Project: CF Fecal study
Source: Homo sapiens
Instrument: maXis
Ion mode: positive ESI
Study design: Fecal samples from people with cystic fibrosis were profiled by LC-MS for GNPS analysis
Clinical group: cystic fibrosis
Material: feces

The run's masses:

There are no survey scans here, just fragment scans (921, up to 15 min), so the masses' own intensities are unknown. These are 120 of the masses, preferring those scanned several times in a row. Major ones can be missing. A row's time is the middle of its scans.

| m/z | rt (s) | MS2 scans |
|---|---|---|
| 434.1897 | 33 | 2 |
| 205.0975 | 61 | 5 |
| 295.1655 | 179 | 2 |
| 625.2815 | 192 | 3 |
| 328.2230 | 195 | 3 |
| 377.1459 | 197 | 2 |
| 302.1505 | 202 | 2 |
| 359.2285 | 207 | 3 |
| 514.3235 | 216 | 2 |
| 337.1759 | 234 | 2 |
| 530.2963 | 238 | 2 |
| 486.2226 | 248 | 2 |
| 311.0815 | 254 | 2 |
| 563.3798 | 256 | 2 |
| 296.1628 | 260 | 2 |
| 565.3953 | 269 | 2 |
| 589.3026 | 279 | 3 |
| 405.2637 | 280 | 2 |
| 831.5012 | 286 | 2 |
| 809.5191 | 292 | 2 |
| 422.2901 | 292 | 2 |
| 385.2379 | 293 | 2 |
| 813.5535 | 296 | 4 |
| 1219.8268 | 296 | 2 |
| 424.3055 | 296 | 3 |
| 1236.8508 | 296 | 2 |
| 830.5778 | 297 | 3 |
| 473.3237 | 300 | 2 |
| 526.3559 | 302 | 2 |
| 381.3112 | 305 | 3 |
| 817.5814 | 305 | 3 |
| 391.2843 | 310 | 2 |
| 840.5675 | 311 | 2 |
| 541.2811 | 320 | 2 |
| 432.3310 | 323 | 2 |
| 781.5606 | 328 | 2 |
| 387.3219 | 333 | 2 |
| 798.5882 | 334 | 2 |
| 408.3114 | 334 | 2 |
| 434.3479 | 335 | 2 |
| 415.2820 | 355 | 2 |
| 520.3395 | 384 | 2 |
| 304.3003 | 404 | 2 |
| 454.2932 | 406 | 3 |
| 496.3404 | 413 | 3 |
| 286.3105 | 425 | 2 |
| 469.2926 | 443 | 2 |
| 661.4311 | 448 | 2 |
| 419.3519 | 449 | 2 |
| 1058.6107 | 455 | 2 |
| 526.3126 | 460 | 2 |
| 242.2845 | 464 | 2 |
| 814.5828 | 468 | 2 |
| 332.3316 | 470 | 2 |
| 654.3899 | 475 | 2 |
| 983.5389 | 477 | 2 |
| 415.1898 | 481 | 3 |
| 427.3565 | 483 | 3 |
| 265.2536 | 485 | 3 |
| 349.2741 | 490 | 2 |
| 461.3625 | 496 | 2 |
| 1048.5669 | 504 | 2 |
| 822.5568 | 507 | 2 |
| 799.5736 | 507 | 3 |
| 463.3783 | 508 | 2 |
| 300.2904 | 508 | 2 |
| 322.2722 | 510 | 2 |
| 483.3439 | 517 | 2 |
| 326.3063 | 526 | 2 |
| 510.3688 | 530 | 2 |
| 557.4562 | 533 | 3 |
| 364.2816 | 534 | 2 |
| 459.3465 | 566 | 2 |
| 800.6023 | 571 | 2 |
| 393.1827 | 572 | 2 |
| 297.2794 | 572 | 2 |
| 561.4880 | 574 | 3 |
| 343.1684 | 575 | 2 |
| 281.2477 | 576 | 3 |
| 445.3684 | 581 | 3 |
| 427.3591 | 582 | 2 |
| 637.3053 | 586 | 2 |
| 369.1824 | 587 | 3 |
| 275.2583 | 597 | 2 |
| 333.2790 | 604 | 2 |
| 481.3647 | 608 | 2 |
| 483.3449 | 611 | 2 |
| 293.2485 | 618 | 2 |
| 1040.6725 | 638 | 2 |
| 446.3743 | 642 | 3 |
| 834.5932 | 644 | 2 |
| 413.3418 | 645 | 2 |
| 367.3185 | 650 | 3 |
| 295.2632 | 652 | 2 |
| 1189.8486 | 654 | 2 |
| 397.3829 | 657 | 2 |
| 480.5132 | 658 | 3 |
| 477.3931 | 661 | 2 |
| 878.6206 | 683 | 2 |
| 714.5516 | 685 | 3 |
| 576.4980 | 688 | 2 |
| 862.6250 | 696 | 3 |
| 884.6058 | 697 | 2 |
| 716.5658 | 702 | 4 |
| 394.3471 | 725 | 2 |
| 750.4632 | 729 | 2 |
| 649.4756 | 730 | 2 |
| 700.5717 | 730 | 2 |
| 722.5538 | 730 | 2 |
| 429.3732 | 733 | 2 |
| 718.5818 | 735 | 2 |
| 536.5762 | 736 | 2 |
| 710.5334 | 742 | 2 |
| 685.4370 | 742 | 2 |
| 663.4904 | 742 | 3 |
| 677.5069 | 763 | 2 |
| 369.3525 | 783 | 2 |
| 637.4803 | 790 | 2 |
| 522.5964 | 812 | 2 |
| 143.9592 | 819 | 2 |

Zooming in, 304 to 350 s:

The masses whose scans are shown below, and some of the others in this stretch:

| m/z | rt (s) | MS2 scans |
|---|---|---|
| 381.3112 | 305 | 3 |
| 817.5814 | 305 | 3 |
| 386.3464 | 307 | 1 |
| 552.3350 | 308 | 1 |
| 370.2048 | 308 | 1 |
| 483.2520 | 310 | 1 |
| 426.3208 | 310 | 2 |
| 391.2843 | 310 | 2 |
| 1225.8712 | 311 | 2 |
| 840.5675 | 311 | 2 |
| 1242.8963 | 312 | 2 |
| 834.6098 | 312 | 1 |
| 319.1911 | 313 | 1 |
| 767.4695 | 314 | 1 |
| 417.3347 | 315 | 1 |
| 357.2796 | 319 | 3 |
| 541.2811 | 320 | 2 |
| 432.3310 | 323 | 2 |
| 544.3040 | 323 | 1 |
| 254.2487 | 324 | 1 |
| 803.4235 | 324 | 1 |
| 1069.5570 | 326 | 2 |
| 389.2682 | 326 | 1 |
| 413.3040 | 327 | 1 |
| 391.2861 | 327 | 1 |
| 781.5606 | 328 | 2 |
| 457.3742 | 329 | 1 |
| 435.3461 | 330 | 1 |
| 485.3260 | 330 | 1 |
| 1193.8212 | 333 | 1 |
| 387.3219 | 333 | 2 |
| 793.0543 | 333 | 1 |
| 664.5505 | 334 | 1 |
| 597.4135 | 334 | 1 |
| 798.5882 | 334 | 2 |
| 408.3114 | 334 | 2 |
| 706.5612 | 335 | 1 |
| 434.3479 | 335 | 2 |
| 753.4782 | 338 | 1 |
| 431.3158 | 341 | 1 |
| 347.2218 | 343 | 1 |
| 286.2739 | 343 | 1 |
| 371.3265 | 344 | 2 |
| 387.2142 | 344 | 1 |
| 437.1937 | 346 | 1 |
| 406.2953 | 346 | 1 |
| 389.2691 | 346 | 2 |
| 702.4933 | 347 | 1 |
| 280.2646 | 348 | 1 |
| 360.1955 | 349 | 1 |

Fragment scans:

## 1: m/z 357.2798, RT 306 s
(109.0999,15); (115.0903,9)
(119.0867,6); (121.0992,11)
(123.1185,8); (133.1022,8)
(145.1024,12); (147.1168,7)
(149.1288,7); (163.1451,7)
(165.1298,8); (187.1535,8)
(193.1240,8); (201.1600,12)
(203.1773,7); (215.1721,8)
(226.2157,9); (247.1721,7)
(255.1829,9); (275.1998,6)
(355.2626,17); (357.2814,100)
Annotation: Composition C24H37O2+; not identified further.

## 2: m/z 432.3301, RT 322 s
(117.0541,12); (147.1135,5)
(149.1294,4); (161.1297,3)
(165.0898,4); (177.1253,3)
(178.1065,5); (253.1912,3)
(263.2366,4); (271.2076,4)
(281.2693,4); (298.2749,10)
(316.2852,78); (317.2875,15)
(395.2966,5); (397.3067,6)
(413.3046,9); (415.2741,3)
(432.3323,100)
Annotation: Ranked ion formulas (unconfirmed): C23H46NO6+, score 0.12. Small ions: 117.0541 C5H9O3+.

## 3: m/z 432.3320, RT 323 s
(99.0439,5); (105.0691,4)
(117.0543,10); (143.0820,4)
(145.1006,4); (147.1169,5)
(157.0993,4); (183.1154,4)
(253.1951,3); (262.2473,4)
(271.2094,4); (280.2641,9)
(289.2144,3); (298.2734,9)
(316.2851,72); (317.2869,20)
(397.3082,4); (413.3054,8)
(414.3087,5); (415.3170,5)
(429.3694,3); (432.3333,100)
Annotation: Ion formula probably C23H46NO6+. The call may need more than this one scan. (p = 0.58)

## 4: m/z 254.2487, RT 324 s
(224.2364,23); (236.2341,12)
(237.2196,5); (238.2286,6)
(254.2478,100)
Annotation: Ion formula probably C16H32NO+. (p = 0.78)

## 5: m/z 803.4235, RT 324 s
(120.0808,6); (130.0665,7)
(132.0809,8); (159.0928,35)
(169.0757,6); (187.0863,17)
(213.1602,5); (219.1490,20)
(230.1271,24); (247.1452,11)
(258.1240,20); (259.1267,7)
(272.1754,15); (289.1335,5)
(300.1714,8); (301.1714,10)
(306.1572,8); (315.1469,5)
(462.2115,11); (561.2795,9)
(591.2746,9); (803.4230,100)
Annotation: Ion formula probably C45H55N8O6+. (p = 0.54)

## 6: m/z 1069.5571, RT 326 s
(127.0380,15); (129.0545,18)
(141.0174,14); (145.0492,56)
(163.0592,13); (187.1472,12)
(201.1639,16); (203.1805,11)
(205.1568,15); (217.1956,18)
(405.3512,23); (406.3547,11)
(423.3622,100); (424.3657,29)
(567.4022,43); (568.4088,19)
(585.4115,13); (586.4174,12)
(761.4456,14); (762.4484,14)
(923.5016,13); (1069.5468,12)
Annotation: [M+H]+ of C54H84O21; a weak lead is Soyasaponin bg, CC1=C(O)C(=O)CC(OC2CC(C)(C)CC3C4=CCC5C6(C)CCC(OC7OC(C(=O)O)C(O)C(O)C7OC7OC(CO)C(O)C(O)C7OC7OC(C)C(O)C(O)C7O)C(C)(CO)C6CCC5(C)C4(C)CCC23C)O1 or something close to it. (p = 0.68)

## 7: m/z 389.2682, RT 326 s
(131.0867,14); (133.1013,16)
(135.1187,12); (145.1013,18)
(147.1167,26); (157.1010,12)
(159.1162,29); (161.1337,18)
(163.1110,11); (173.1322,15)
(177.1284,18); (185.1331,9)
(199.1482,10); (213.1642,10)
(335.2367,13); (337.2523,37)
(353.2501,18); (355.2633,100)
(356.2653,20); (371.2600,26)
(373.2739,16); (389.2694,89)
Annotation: Composition C24H37O4+; not identified further.

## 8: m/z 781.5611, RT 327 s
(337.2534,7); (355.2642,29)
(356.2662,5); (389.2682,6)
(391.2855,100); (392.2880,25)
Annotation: Composition C48H77O8+; not identified further. (p = 0.99) Likely class: Steroids and steroid derivatives.

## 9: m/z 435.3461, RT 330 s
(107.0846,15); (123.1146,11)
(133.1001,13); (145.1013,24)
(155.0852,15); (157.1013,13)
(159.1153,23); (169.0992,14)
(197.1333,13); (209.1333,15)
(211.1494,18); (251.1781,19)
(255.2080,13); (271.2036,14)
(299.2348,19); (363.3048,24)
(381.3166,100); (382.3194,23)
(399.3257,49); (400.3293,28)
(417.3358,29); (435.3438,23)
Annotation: Composition C27H47O4+; not identified further. (p = 1.00) Likely class: Steroids and steroid derivatives.

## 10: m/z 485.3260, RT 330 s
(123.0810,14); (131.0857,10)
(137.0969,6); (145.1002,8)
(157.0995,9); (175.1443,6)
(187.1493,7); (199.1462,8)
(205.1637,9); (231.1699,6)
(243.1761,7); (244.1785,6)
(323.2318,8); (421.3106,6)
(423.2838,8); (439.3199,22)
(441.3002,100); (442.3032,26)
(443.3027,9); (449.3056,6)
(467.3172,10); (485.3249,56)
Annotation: Composition C30H45O5+; not identified further. (p = 0.98).
Structure candidates for C30H44O5 [M+H]+, most likely first:
9% CC1(C(=O)O)CCC2(C)CCC3(C)C(=CC(=O)C4C5(C)CCC(=O)OC(C)(C)C5CCC43C)C2C1
5% CC1(C(=O)O)CCC2(C)CCC3(C)C(CC(=O)C4C5(C)C=C(O)C(=O)C(C)(C)C5CCC43C)C2C1
86% not listed

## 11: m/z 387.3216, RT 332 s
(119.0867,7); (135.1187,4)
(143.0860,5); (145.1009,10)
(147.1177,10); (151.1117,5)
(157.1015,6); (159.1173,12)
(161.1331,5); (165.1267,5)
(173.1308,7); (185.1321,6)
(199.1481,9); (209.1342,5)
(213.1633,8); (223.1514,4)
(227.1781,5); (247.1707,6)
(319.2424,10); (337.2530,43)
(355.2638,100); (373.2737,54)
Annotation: Small ions: 159.1173 C12H15+, 157.1015 C12H13+, 147.1177 C11H15+, 145.1009 C11H13+.

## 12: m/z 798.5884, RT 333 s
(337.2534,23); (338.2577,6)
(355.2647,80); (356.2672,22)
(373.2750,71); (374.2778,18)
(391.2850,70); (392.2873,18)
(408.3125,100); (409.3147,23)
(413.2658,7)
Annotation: Composition C48H80NO8+; not identified further. Another ion of the same compound would help confirm this. (p = 0.97)

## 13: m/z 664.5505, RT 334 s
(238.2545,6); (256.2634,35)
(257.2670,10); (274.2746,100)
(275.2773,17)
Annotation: Ion formula probably C40H74NO6+. (p = 0.50)

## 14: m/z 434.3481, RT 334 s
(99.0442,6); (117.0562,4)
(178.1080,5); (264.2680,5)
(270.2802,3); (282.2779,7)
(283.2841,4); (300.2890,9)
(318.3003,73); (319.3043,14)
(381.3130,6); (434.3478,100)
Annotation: Ranked ion formulas (unconfirmed): C23H48NO6+, score 0.48.

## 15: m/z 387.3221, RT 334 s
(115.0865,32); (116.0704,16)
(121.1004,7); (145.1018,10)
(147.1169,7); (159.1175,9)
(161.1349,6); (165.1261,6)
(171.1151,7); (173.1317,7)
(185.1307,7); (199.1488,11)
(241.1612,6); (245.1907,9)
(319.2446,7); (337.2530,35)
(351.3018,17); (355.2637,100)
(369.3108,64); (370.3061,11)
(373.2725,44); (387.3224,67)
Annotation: Ion formula probably C21H43N2O4+. This scan alone may not settle the call.

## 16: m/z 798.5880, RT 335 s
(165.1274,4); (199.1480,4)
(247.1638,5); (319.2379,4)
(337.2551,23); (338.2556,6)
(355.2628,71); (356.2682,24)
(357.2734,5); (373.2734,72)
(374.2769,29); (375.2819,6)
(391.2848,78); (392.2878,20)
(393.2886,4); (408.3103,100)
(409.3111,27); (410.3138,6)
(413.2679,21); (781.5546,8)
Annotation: [2M+NH4]+ of C24H38O4; probably 7alpha-hydroxy-3-oxo-5beta-cholan-24-oate, CC(CCC(=O)O)C1CCC2C3C(O)CC4CC(=O)CCC4(C)C3CCC12C or a near isomer. Another ion of the same compound would help confirm this. (p = 0.77)

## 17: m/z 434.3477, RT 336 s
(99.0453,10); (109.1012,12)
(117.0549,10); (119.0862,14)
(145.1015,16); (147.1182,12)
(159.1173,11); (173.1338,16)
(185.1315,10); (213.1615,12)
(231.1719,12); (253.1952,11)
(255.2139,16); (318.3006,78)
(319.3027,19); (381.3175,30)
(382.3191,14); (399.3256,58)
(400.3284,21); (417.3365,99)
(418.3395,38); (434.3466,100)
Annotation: Small ions: 159.1173 C12H15+, 145.1015 C11H13+, 119.0862 C9H11+, 117.0549 C5H9O3+, 109.1012 C8H13+.

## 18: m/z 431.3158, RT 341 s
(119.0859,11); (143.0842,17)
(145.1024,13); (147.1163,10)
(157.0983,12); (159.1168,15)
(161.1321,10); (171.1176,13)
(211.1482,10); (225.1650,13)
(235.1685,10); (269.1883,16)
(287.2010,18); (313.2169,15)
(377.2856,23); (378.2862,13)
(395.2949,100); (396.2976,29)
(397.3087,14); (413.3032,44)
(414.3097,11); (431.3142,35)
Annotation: Composition C27H43O4+; not identified further. (p = 1.00) Likely class: Steroids and steroid derivatives.

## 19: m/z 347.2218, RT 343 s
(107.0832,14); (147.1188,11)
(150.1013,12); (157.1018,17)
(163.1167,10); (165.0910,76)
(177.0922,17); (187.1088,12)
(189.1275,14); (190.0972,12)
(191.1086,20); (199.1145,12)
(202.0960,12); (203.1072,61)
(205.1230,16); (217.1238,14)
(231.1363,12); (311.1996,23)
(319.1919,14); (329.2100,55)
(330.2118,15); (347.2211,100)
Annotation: C21H31O4+; most likely C21H30O4 as [M+H]+. No structure assigned. (p = 0.89).
Structure candidates for C21H30O4 [M+H]+, most likely first:
13% Cc1c(C)c2c(c(C)c1O)C=CC(C)(CCCC(C)CCC(=O)O)O2 (in silico)
87% not listed

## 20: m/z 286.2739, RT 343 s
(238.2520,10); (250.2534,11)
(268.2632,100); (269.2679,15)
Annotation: [M+H]+ of C17H35NO2; a weak lead is 1-aminoheptadec-3-ene-1,2-diol, CCCCCCCCCCCCCC=CC(O)C(N)O or something close to it. (p = 0.52)

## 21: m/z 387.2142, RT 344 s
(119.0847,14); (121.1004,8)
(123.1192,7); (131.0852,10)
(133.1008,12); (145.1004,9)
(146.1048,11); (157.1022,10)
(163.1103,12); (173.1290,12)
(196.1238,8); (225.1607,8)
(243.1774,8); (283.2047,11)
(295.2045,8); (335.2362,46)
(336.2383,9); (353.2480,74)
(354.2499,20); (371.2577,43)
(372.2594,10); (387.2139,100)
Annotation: Ion formula probably C21H32NaO5+. Much of the strong signal is not assigned to this ion.

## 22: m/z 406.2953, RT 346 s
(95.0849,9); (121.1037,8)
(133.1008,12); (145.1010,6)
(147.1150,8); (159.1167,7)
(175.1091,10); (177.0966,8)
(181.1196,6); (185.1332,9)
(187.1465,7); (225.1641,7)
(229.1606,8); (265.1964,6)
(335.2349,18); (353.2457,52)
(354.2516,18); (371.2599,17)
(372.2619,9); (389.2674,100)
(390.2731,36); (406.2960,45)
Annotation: C24H40NO4+; most likely C24H36O4 as [M+NH4]+. No structure assigned. (p = 0.92). Likely class: Steroids and steroid derivatives. This scan alone may not settle the call.
Structure candidates for C24H36O4 [M+NH4]+, most likely first:
36% 3,12-Diketocholanic acid, CC(CCC(=O)O)C1CCC2C3CCC4CC(=O)CCC4(C)C3CC(=O)C12C
3% 3,7-Diketocholanic acid, CC(CCC(=O)O)C1CCC2C3C(=O)CC4CC(=O)CCC4(C)C3CCC12C
61% not listed

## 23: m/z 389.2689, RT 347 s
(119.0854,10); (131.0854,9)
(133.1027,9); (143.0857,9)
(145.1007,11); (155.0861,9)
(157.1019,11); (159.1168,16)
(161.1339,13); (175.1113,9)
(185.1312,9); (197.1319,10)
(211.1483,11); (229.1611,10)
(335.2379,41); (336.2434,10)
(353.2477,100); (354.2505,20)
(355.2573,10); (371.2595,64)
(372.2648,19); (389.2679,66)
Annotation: Appears at about the same time as scan 22, and together they fit one molecule, C24H36O4, as [M+NH4]+ there and [M+H]+ here. So this ion is probably C24H37O4+.

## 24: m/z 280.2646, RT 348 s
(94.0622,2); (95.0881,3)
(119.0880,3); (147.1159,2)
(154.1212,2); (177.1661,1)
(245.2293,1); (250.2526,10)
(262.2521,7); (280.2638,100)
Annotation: Composition C18H34NO+; not identified further. (p = 0.96)

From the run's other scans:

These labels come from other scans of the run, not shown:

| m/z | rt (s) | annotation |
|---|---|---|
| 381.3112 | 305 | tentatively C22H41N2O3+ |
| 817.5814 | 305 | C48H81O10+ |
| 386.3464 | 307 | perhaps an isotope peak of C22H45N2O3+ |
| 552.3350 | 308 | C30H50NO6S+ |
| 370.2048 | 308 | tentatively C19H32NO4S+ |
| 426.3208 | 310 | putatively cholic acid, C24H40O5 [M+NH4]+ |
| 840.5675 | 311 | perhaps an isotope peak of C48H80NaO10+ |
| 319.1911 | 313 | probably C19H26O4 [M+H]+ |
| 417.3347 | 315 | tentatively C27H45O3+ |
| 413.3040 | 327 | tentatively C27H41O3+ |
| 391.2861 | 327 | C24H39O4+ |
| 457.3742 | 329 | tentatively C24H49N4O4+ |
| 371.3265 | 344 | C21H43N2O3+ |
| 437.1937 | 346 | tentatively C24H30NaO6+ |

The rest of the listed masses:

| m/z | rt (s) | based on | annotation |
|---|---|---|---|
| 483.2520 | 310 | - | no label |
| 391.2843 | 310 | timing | probably [M+H-H2O]+ of the molecule that gives 426.3208 (putatively cholic acid) |
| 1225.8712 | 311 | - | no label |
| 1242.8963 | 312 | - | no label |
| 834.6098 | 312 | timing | probably [2M+NH4]+ of the molecule that gives 426.3208 (putatively cholic acid) |
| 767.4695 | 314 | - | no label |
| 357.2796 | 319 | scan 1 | probably C24H37O2+ |
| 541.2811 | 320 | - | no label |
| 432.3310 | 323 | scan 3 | tentatively C23H46NO6+ |
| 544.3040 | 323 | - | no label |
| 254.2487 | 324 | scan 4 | tentatively C16H32NO+ |
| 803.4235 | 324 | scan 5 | tentatively C45H55N8O6+ |
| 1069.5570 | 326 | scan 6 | tentatively Soyasaponin bg or an isomer, C54H84O21 [M+H]+ |
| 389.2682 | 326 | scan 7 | probably C24H37O4+ |
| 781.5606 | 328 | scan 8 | C48H77O8+ |
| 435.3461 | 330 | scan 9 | C27H47O4+ |
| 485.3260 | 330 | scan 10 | C30H45O5+ |
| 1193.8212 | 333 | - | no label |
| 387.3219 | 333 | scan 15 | tentatively C21H43N2O4+ |
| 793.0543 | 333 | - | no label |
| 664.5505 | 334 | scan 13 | tentatively C40H74NO6+ |
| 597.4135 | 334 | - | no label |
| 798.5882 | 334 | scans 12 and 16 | likely 7alpha-hydroxy-3-oxo-5beta-cholan-24-oate or an isomer, C24H38O4 [2M+NH4]+ |
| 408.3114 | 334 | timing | probably [M+NH4]+ of the molecule that gives 798.5882 (likely 7alpha-hydroxy-3-oxo-5beta-cholan-24-oate or an isomer) |
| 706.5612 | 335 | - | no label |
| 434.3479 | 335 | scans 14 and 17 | no label |
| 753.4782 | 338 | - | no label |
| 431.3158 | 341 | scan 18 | C27H43O4+ |
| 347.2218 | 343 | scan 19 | probably C21H30O4 [M+H]+ |
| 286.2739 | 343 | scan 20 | tentatively 1-aminoheptadec-3-ene-1,2-diol or an isomer, C17H35NO2 [M+H]+ |
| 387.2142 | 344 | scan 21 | tentatively C21H32NaO5+ (the spectrum may be mixed) |
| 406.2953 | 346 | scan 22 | probably C24H36O4 [M+NH4]+ |
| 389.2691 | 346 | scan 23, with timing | probably [M+H]+ of the molecule that gives 406.2953 (C24H36O4) |
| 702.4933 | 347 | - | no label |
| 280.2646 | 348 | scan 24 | C18H34NO+ |
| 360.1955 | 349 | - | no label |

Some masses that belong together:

- At 310 s, 3 masses probably come from one molecule, putatively cholic acid (C24H40O5): 426.3208 [M+NH4]+, 391.2843 [M+H-H2O]+ and 834.6098 [2M+NH4]+.
- At 334 s, 2 masses probably come from one molecule, likely 7alpha-hydroxy-3-oxo-5beta-cholan-24-oate or an isomer (C24H38O4): 798.5882 [2M+NH4]+ and 408.3114 [M+NH4]+.
- At 346 s, 2 masses probably come from one molecule, C24H36O4: 406.2953 [M+NH4]+ and 389.2691 [M+H]+.